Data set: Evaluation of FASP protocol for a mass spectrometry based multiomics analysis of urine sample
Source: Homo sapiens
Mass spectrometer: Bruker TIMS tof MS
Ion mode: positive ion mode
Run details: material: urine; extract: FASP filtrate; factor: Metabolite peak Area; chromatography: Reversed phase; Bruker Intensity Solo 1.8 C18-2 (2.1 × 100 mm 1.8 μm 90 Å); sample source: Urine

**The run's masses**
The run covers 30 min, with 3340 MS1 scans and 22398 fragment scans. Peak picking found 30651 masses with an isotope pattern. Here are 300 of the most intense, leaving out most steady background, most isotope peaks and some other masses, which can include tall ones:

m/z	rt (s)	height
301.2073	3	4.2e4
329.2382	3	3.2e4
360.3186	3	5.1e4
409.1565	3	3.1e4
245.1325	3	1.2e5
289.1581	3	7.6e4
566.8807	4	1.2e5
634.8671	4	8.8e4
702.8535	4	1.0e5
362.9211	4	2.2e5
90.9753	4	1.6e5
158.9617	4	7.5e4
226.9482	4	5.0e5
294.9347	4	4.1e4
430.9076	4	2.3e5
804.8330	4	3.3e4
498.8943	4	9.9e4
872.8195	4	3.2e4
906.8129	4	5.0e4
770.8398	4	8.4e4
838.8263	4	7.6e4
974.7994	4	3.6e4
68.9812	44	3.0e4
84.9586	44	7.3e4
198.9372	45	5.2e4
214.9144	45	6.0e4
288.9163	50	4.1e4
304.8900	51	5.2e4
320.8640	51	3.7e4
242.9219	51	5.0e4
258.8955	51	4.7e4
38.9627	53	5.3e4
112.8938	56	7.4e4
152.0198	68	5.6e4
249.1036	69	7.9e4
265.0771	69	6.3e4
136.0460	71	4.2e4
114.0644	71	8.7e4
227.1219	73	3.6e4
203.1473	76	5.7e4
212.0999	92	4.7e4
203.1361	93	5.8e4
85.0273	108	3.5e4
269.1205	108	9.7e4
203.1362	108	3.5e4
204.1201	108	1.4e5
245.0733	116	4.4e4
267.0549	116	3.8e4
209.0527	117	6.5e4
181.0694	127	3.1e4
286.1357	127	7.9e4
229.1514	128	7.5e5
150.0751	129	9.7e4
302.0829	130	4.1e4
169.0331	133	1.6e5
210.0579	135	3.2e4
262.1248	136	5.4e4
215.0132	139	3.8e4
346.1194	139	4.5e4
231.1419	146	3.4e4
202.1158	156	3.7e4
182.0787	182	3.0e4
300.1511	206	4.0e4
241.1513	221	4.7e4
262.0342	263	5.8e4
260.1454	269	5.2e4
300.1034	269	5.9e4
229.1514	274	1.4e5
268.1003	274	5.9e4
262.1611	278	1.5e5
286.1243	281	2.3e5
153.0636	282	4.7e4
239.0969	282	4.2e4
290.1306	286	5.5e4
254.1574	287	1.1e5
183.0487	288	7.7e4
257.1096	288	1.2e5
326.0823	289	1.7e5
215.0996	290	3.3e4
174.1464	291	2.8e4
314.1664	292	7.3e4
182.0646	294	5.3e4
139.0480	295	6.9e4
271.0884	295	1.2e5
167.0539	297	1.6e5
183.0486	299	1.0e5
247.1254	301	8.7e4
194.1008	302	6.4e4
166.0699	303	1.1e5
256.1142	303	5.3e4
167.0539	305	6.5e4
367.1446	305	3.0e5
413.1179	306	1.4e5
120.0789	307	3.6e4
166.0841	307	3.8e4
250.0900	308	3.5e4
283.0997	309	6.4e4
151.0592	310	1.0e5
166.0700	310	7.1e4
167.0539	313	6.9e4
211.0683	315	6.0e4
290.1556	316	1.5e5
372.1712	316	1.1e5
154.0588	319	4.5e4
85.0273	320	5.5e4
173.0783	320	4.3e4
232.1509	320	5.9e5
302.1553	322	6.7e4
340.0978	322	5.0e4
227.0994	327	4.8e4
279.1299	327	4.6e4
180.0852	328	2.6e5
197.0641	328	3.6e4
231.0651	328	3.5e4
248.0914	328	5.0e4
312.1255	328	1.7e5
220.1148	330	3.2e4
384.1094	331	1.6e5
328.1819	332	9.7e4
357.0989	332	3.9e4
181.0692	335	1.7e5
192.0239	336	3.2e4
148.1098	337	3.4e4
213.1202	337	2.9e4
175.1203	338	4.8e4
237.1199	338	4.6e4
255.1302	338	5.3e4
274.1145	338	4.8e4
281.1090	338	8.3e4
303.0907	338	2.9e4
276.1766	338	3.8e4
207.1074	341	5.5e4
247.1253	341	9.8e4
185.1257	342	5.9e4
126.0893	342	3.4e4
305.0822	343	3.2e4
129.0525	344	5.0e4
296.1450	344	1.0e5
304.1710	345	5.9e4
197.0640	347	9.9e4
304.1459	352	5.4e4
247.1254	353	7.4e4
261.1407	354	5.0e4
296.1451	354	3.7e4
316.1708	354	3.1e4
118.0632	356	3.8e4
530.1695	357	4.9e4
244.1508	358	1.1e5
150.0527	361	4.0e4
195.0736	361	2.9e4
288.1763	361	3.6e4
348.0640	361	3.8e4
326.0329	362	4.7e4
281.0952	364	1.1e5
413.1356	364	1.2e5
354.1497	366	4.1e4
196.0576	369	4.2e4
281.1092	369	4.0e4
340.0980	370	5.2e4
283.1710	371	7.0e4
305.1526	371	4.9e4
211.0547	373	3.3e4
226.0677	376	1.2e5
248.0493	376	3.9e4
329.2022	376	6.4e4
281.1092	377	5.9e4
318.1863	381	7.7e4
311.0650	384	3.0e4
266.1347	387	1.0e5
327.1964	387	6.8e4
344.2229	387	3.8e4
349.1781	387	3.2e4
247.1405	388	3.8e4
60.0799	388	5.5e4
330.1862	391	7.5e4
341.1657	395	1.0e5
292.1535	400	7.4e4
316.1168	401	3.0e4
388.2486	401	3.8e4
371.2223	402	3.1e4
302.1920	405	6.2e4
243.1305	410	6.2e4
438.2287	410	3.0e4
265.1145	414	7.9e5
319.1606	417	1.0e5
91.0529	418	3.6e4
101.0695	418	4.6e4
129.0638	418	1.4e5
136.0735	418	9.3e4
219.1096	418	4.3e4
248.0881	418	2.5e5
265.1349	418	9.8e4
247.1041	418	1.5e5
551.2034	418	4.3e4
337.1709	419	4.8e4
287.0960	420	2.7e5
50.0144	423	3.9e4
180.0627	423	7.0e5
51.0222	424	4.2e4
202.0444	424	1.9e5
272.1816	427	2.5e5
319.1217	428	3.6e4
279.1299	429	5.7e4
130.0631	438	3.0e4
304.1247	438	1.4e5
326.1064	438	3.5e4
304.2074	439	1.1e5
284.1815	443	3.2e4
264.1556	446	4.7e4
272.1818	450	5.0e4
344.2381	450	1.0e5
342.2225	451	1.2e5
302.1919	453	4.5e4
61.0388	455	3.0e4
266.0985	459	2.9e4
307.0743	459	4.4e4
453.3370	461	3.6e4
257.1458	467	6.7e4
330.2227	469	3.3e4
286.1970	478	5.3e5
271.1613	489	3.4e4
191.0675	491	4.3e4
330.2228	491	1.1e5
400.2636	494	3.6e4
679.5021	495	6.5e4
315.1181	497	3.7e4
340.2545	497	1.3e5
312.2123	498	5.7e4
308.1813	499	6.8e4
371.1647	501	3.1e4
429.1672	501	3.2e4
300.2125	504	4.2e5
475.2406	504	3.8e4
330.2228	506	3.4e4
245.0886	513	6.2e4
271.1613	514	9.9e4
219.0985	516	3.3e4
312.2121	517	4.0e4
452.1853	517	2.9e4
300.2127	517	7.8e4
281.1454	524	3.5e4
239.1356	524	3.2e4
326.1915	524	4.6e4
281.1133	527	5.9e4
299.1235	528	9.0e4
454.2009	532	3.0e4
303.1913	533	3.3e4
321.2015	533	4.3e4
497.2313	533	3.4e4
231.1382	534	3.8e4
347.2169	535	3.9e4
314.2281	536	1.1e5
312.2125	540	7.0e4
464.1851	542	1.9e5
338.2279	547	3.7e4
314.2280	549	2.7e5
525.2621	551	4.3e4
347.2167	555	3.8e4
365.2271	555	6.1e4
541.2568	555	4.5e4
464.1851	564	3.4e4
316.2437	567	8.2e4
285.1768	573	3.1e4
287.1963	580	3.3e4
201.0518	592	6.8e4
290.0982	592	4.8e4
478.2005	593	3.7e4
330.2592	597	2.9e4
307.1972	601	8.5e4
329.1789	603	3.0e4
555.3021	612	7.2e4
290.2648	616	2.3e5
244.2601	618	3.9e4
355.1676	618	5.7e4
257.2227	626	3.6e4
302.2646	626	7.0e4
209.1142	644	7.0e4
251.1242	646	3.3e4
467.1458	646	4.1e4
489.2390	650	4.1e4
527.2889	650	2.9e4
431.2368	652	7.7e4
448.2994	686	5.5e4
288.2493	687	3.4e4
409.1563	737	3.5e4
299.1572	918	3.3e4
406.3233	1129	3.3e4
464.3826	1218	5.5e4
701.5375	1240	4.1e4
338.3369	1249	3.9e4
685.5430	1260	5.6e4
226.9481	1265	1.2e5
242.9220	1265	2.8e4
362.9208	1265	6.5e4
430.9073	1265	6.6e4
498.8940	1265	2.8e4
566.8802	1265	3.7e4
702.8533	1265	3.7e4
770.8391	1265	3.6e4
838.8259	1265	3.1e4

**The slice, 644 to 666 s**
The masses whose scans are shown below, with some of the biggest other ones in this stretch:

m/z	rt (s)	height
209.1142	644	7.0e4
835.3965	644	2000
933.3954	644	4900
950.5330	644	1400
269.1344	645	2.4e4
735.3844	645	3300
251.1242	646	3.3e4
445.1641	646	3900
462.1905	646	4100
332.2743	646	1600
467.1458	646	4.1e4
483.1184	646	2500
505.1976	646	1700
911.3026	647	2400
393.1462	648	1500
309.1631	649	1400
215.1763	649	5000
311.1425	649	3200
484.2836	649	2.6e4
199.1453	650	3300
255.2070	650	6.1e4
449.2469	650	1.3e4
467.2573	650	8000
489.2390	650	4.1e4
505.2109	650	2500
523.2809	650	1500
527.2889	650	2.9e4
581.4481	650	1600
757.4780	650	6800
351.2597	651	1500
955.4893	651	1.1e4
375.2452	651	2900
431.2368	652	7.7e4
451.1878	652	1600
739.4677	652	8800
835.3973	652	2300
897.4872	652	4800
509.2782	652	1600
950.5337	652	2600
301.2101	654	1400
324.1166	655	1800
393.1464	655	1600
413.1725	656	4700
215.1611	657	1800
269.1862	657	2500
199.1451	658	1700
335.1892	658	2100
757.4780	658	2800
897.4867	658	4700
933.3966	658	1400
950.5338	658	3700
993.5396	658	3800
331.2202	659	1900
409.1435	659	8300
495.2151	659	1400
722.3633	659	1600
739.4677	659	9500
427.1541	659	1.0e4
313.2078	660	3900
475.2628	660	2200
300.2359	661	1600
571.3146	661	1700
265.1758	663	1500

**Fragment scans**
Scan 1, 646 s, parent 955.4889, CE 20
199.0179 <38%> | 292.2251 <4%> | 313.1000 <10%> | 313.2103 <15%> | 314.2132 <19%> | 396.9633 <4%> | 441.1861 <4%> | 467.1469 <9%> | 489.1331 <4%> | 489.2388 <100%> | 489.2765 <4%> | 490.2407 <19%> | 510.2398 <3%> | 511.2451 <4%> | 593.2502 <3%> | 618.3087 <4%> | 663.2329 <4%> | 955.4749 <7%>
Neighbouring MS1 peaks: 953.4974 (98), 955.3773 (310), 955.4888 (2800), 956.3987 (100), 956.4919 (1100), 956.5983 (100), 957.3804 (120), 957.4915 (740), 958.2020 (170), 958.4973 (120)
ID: Ion formula C50H76NaO16+; adduct and structure open.

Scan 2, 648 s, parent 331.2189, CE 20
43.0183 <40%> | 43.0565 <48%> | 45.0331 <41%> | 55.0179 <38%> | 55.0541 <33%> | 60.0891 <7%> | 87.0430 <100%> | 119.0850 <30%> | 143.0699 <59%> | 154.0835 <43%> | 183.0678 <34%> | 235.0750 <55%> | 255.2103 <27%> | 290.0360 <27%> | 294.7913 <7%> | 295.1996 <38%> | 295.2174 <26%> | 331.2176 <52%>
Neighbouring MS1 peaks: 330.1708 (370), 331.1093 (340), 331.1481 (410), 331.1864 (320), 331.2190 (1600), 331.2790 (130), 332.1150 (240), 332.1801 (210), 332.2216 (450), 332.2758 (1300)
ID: Precursor loses 2 H2O to 295.1996. Low-mass fragments fit 87.0430 C4H7O2+, 55.0541 C4H7+, 55.0179 C3H3O+, 45.0331 C2H5O+, 43.0183 C2H3O+. The spectrum may be mixed.

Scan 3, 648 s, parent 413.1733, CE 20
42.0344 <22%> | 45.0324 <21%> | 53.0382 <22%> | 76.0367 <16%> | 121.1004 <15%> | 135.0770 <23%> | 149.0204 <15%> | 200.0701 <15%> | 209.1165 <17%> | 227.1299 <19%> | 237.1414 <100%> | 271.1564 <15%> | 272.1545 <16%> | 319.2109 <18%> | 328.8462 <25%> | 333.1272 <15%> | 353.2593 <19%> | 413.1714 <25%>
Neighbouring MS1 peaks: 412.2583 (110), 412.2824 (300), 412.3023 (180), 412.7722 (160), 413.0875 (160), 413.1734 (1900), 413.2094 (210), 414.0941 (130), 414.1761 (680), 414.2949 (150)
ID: Precursor loses C2H8NO4P to 272.1545, C6H8O6 to 237.1414. Low-mass fragments fit 45.0324 C2H5O+, 42.0344 C2H4N+.

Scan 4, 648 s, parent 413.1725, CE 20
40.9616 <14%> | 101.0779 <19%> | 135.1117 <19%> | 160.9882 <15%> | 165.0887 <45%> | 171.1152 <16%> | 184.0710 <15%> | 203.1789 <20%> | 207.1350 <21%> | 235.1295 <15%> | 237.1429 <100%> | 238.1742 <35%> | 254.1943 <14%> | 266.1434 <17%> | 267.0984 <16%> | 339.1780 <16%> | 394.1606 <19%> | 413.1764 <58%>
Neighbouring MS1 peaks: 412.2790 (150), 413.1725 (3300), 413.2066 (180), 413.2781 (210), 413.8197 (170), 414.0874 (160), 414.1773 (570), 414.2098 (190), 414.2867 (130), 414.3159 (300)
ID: Precursor loses C6H8O6 to 237.1429.

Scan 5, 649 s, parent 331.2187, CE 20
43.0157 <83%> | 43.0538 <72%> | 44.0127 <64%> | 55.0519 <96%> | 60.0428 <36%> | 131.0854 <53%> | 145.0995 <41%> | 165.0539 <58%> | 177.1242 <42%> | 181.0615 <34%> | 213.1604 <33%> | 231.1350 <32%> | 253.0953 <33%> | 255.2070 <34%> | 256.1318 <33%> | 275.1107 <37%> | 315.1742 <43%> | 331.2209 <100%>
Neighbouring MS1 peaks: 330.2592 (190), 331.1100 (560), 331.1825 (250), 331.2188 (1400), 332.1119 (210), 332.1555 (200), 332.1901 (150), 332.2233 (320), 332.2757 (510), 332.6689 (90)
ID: Best ion formula, uncertain: C16H31N2O5+. This ion alone may not settle the call.

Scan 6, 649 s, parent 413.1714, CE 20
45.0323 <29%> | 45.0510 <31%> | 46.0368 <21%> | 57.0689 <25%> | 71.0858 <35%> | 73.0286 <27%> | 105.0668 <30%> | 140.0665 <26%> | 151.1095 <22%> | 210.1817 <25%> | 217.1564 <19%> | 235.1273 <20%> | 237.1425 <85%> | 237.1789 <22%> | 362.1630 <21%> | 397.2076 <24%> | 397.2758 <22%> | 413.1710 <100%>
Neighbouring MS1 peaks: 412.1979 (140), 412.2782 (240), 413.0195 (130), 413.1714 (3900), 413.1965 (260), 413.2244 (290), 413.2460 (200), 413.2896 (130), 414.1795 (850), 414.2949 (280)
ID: Precursor loses C6H8O6 to 237.1425. Low-mass fragments fit 73.0286 C3H5O2+, 71.0858 C5H11+, 57.0689 C4H9+, 45.0323 C2H5O+.

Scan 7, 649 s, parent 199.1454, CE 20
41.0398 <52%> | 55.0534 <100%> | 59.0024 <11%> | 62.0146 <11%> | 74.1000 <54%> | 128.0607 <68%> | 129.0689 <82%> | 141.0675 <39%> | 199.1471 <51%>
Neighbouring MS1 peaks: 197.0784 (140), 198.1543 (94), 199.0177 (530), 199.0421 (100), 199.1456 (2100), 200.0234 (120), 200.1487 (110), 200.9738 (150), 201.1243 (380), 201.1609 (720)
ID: Ion formula C15H19+; adduct and structure open. This scan alone may not settle the call.

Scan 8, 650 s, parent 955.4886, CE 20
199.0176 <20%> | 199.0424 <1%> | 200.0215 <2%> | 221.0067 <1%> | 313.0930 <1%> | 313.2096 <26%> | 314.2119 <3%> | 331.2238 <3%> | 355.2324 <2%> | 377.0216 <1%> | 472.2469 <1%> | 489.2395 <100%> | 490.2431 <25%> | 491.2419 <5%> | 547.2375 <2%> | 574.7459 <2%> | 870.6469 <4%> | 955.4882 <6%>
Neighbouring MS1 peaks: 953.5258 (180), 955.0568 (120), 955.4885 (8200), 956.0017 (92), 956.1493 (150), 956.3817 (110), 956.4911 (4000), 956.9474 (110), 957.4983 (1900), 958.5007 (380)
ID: Ion formula C50H76NaO16+; adduct and structure open.

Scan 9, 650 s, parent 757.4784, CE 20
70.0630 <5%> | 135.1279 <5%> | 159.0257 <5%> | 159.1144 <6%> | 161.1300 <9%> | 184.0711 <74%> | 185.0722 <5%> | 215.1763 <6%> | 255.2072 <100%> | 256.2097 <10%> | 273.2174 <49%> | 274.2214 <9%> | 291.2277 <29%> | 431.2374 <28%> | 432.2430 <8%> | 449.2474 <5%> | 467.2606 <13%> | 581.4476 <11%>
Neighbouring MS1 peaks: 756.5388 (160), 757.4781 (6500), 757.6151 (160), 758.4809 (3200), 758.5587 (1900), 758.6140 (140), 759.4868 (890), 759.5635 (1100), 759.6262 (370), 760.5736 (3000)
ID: Precursor loses C6H8O6 to 581.4476. Low-mass fragments fit 70.0630 C4H8N+.

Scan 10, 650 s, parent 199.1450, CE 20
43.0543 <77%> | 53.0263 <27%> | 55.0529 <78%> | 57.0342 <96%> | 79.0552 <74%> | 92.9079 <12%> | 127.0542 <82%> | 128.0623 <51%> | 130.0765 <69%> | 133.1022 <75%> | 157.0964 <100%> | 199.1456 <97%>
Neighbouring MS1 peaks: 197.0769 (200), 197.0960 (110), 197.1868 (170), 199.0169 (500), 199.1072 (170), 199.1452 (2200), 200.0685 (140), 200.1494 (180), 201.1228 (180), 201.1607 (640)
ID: Ion formula C15H19+; adduct and structure open. This scan alone may not settle the call.

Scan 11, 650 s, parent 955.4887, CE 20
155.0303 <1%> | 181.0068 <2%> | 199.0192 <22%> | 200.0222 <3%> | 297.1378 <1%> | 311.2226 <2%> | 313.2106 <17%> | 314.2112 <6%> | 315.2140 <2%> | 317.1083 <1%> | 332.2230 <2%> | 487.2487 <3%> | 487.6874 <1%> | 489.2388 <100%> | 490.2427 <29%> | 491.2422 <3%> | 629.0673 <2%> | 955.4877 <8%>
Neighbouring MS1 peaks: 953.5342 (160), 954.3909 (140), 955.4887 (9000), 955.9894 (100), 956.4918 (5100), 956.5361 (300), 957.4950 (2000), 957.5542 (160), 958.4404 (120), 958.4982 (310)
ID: Ion formula C50H76NaO16+; adduct and structure open.

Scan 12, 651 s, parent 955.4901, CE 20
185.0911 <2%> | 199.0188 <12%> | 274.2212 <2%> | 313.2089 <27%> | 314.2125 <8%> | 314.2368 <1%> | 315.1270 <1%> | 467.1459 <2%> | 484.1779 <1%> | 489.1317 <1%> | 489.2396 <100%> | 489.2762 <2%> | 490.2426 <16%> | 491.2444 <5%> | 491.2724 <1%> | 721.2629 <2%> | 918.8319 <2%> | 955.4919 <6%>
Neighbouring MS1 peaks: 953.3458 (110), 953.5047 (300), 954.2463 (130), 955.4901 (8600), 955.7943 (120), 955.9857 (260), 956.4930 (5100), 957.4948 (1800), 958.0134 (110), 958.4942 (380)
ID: Ion formula C50H76NaO16+; adduct and structure open. Class: Steroids and steroid derivatives.

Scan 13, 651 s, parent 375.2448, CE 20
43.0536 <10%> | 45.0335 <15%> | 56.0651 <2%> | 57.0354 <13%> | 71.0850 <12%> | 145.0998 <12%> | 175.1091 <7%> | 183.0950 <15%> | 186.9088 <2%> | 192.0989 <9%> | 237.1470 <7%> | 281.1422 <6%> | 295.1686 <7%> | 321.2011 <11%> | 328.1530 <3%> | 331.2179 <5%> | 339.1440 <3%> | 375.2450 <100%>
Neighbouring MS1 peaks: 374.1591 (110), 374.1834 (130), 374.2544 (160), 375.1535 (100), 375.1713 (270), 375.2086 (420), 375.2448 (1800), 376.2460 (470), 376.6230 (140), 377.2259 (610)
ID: Low-mass fragments fit 71.0850 C5H11+, 45.0335 C2H5O+, 43.0536 C3H7+.

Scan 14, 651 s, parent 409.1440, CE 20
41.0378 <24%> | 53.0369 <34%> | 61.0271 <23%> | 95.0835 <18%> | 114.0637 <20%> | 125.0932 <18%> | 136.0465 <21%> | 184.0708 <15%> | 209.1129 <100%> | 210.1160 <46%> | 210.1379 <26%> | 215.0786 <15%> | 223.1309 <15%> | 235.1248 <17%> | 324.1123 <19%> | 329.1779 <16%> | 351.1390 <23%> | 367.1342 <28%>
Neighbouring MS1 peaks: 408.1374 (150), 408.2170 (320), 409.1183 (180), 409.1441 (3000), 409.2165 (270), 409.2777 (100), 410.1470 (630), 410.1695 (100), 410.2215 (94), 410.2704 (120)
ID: Precursor loses C2H2O to 367.1342. Best ion formula, uncertain: C20H25O9+. This ion alone may not settle the call. Much of the strong signal is not assigned to this ion.

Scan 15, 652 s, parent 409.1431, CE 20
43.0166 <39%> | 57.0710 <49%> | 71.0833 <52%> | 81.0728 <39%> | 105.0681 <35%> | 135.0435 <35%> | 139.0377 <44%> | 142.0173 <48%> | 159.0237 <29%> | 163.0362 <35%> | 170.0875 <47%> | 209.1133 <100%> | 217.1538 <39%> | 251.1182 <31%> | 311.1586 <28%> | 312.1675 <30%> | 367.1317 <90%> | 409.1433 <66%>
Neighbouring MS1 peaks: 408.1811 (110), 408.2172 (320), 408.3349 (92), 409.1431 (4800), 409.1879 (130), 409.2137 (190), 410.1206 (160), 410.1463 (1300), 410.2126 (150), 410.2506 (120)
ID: Precursor loses C2H2O to 367.1317. Best ion formula, uncertain: C20H25O9+. This ion alone may not settle the call. Much of the strong signal is not assigned to this ion.

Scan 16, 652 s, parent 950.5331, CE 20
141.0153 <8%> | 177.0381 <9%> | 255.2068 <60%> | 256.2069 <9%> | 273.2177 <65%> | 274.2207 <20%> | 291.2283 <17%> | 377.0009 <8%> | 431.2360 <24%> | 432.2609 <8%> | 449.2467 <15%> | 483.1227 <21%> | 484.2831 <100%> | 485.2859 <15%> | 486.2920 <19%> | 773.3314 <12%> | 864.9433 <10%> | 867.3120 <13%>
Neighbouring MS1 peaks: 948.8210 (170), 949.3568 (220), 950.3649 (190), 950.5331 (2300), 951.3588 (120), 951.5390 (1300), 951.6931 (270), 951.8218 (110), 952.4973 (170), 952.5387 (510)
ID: Best ion formula, uncertain: C50H80NO16+. This ion alone may not settle the call.

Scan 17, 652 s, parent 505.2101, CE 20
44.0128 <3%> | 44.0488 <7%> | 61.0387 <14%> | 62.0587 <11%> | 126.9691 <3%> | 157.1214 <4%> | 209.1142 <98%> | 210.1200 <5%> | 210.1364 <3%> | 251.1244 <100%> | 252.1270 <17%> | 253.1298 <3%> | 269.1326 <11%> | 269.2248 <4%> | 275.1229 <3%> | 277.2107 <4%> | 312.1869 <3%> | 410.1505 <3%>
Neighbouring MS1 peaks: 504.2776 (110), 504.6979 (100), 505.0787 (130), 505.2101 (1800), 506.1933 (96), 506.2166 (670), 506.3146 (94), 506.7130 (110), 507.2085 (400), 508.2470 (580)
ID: Low-mass fragments fit 62.0587 C2H8NO+, 44.0488 C2H6N+.

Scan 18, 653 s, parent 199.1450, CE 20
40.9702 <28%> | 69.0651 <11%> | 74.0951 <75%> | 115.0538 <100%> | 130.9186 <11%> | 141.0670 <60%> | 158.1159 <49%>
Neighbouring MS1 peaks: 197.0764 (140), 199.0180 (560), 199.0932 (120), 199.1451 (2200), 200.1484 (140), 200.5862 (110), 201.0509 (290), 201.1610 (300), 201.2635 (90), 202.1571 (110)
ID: Best ion formula, uncertain: C15H19+. This scan alone may not settle the call. Much of the strong signal is not assigned to this ion.

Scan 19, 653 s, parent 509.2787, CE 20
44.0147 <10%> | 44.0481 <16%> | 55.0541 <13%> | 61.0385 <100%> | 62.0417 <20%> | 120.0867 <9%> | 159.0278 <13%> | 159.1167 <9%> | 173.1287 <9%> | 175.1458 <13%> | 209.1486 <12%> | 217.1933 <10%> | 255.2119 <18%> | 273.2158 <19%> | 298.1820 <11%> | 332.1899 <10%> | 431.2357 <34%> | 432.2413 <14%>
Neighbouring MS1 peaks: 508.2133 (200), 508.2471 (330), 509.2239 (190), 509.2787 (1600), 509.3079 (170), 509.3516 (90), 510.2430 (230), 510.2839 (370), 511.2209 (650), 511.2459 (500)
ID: Precursor loses C6H6 to 431.2357. Low-mass fragments fit 55.0541 C4H7+, 44.0481 C2H6N+.

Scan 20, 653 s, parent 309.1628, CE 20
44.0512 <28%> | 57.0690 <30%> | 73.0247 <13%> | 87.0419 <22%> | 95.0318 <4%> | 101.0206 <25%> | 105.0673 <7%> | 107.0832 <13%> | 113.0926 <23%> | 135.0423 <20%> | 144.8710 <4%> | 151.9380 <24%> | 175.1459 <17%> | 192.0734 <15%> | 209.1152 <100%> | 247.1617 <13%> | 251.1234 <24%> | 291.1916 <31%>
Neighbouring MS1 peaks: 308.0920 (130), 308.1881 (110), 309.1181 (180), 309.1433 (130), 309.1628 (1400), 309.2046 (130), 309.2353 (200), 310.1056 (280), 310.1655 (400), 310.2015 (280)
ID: Low-mass fragments fit 87.0419 C4H7O2+, 57.0690 C4H9+, 44.0512 C2H6N+.

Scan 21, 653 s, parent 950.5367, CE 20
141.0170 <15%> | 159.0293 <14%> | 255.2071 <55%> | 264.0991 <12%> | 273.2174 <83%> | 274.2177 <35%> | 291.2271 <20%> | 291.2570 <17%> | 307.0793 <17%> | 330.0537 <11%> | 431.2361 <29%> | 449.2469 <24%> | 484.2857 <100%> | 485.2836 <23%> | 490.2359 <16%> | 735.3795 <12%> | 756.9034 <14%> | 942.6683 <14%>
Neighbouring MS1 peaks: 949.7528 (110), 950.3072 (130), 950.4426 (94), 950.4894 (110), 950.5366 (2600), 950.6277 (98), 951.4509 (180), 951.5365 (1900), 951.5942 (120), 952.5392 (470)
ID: C50H80NO16+; most likely C25H38O8 as [2M+NH4]+. No structure assigned. This ion alone may not settle the call.

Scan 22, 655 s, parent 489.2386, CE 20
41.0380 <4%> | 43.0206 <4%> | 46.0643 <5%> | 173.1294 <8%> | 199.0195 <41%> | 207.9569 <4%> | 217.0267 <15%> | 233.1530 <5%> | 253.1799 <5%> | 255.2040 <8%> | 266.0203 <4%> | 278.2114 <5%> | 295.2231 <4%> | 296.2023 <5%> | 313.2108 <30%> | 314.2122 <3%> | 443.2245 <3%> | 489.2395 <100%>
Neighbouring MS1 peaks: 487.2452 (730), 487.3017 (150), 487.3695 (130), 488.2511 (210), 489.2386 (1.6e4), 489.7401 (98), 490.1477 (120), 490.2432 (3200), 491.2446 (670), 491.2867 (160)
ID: Precursor loses C6H8O6 to 313.2108. [M+Na]+ of C25H38O8; a weak lead is Androsterone glucuronide, CC12CCC3C(CCC4CC(OC5OC(C(=O)O)C(O)C(O)C5O)CCC43C)C1CCC2=O or something close to it. This scan alone may not settle the call.

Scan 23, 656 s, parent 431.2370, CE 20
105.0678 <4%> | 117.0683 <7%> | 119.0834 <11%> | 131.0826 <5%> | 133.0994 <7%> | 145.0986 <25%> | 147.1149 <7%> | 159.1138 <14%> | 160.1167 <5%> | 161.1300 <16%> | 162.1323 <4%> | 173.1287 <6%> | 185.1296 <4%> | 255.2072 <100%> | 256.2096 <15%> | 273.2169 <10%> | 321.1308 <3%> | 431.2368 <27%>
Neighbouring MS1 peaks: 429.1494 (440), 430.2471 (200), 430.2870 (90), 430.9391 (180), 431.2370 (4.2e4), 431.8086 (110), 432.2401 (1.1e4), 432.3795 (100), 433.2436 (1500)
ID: Elutes with scan 21, and the two masses fit one molecule, C25H38O8, as [2M+NH4]+ there and [M+H-2H2O]+ here. That would make the ion C25H35O6+.

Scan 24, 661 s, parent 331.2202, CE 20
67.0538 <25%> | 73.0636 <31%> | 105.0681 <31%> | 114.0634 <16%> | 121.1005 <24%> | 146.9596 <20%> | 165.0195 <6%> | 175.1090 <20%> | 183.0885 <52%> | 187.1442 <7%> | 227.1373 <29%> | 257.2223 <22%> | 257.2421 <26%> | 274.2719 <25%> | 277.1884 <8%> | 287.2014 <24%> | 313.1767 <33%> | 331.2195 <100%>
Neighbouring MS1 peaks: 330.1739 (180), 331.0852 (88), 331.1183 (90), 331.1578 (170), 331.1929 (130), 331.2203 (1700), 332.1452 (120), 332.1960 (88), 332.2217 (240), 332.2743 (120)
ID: Ion formula C16H31N2O5+; adduct and structure open. This ion alone may not settle the call.

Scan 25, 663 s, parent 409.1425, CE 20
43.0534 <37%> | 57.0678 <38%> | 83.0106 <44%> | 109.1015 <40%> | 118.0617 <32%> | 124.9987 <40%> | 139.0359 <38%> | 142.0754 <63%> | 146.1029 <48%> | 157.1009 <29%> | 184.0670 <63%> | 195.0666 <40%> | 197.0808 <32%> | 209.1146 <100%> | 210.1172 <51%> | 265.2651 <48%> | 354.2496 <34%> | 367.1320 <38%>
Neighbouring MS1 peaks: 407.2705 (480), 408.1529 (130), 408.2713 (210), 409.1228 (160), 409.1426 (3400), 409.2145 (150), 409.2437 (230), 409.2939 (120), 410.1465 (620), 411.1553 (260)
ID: Precursor loses C2H2O to 367.1320. Best ion formula, uncertain: C20H25O9+. This ion alone may not settle the call.

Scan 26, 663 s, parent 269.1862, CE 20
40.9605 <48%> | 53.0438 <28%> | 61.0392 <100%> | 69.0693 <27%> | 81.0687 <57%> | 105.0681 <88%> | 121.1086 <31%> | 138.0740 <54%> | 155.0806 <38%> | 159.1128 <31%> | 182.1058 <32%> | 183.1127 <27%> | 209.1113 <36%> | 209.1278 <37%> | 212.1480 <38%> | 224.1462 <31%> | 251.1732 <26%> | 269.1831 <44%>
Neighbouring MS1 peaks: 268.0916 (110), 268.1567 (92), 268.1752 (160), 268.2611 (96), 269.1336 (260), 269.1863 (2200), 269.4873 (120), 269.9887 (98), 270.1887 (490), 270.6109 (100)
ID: Best ion formula, uncertain: C19H25O+. This scan alone may not settle the call. Much of the strong signal is not assigned to this ion.

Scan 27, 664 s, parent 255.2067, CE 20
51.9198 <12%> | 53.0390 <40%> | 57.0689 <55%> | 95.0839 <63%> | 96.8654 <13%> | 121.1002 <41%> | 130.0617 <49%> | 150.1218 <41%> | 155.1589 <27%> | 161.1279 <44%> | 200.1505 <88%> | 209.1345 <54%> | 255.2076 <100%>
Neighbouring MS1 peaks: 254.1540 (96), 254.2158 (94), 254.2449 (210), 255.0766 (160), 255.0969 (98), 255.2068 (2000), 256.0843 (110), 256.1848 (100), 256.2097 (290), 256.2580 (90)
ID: Low-mass fragments fit 57.0689 C4H9+, 53.0390 C4H5+. Formula candidates: C14H27N2O2+ 0.18.

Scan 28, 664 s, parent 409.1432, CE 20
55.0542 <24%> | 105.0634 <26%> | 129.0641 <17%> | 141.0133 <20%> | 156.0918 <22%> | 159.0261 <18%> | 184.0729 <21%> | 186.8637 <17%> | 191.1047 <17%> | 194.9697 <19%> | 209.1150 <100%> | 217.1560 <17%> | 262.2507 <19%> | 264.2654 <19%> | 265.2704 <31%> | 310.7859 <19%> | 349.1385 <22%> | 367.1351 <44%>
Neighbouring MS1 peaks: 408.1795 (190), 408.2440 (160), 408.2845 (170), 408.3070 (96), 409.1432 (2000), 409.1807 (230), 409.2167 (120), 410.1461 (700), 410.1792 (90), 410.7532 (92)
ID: Precursor loses C2H2O to 367.1351. Low-mass fragments fit 105.0634 C3H9N2O2+, 55.0542 C4H7+.

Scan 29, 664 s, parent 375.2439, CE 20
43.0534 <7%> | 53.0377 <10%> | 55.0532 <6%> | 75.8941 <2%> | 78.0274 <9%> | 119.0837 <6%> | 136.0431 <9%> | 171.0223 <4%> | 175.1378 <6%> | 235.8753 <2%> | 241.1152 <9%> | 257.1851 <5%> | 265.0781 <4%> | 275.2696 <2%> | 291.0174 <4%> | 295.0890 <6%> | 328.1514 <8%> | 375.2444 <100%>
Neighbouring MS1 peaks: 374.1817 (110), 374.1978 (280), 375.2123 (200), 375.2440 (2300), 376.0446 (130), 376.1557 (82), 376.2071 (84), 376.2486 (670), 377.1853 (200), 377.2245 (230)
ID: Low-mass fragments fit 55.0532 C4H7+, 43.0534 C3H7+.

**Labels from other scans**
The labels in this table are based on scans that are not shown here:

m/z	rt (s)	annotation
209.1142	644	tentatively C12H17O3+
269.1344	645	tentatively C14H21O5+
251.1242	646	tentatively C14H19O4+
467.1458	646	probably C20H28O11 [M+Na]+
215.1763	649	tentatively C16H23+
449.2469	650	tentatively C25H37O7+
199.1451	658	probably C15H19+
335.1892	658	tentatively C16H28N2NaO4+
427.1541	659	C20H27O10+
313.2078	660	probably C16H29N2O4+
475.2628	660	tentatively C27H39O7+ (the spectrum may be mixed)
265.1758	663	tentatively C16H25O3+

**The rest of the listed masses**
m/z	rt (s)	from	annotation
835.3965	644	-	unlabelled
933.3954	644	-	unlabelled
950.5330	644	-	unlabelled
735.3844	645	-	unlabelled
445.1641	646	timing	probably [M+H]+ of the molecule that gives 467.1458 (C20H28O11)
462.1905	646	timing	probably [M+NH4]+ of the molecule that gives 467.1458 (C20H28O11)
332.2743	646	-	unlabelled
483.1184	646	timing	probably [M+K]+ of the molecule that gives 467.1458 (C20H28O11)
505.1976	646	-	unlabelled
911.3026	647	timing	probably [2M+Na]+ of the molecule that gives 467.1458 (C20H28O11)
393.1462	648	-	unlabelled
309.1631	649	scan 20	unlabelled
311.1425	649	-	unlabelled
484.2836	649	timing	probably [M+NH4]+ of the molecule that gives 489.2390 (tentatively Androsterone glucuronide or an isomer)
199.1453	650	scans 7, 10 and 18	probably C15H19+
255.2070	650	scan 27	unlabelled
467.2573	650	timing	probably [M+H]+ of the molecule that gives 489.2390 (tentatively Androsterone glucuronide or an isomer)
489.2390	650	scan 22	tentatively Androsterone glucuronide or an isomer, C25H38O8 [M+Na]+
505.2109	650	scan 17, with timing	probably [M+K]+ of the molecule that gives 489.2390 (tentatively Androsterone glucuronide or an isomer)
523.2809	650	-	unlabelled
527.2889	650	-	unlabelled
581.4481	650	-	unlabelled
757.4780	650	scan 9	unlabelled
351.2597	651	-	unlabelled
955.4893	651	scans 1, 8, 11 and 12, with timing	probably [2M+Na]+ of the molecule that gives 489.2390 (tentatively Androsterone glucuronide or an isomer)
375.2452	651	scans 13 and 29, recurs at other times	unlabelled (perhaps background, or a peak's tail)
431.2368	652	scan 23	C25H35O6+
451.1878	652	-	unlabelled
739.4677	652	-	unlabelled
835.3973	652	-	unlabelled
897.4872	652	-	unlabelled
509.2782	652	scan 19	unlabelled
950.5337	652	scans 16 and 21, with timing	probably [2M+NH4]+ of the molecule that gives 489.2390 (tentatively Androsterone glucuronide or an isomer)
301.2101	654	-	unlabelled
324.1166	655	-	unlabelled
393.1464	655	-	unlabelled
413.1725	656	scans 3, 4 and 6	unlabelled
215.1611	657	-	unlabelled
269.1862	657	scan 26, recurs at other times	tentatively C19H25O+ (the spectrum may be mixed) (perhaps background, or a peak's tail)
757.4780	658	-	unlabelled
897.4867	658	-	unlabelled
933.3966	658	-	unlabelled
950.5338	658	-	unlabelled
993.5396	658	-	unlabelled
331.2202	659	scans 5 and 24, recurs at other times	tentatively C16H31N2O5+ (perhaps background, or a peak's tail)
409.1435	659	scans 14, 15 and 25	tentatively C20H25O9+ (the spectrum may be mixed)
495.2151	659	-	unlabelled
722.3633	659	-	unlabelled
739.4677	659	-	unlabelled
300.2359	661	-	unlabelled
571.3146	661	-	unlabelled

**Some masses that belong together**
- At 646 s, 5 masses probably come from one molecule, C20H28O11: 467.1458 [M+Na]+, 445.1641 [M+H]+, 462.1905 [M+NH4]+, 483.1184 [M+K]+ and 911.3026 [2M+Na]+.
- At 650 s, 6 masses probably come from one molecule, tentatively Androsterone glucuronide or an isomer (C25H38O8): 489.2390 [M+Na]+, 467.2573 [M+H]+, 484.2836 [M+NH4]+, 505.2109 [M+K]+, 955.4893 [2M+Na]+ and 950.5337 [2M+NH4]+.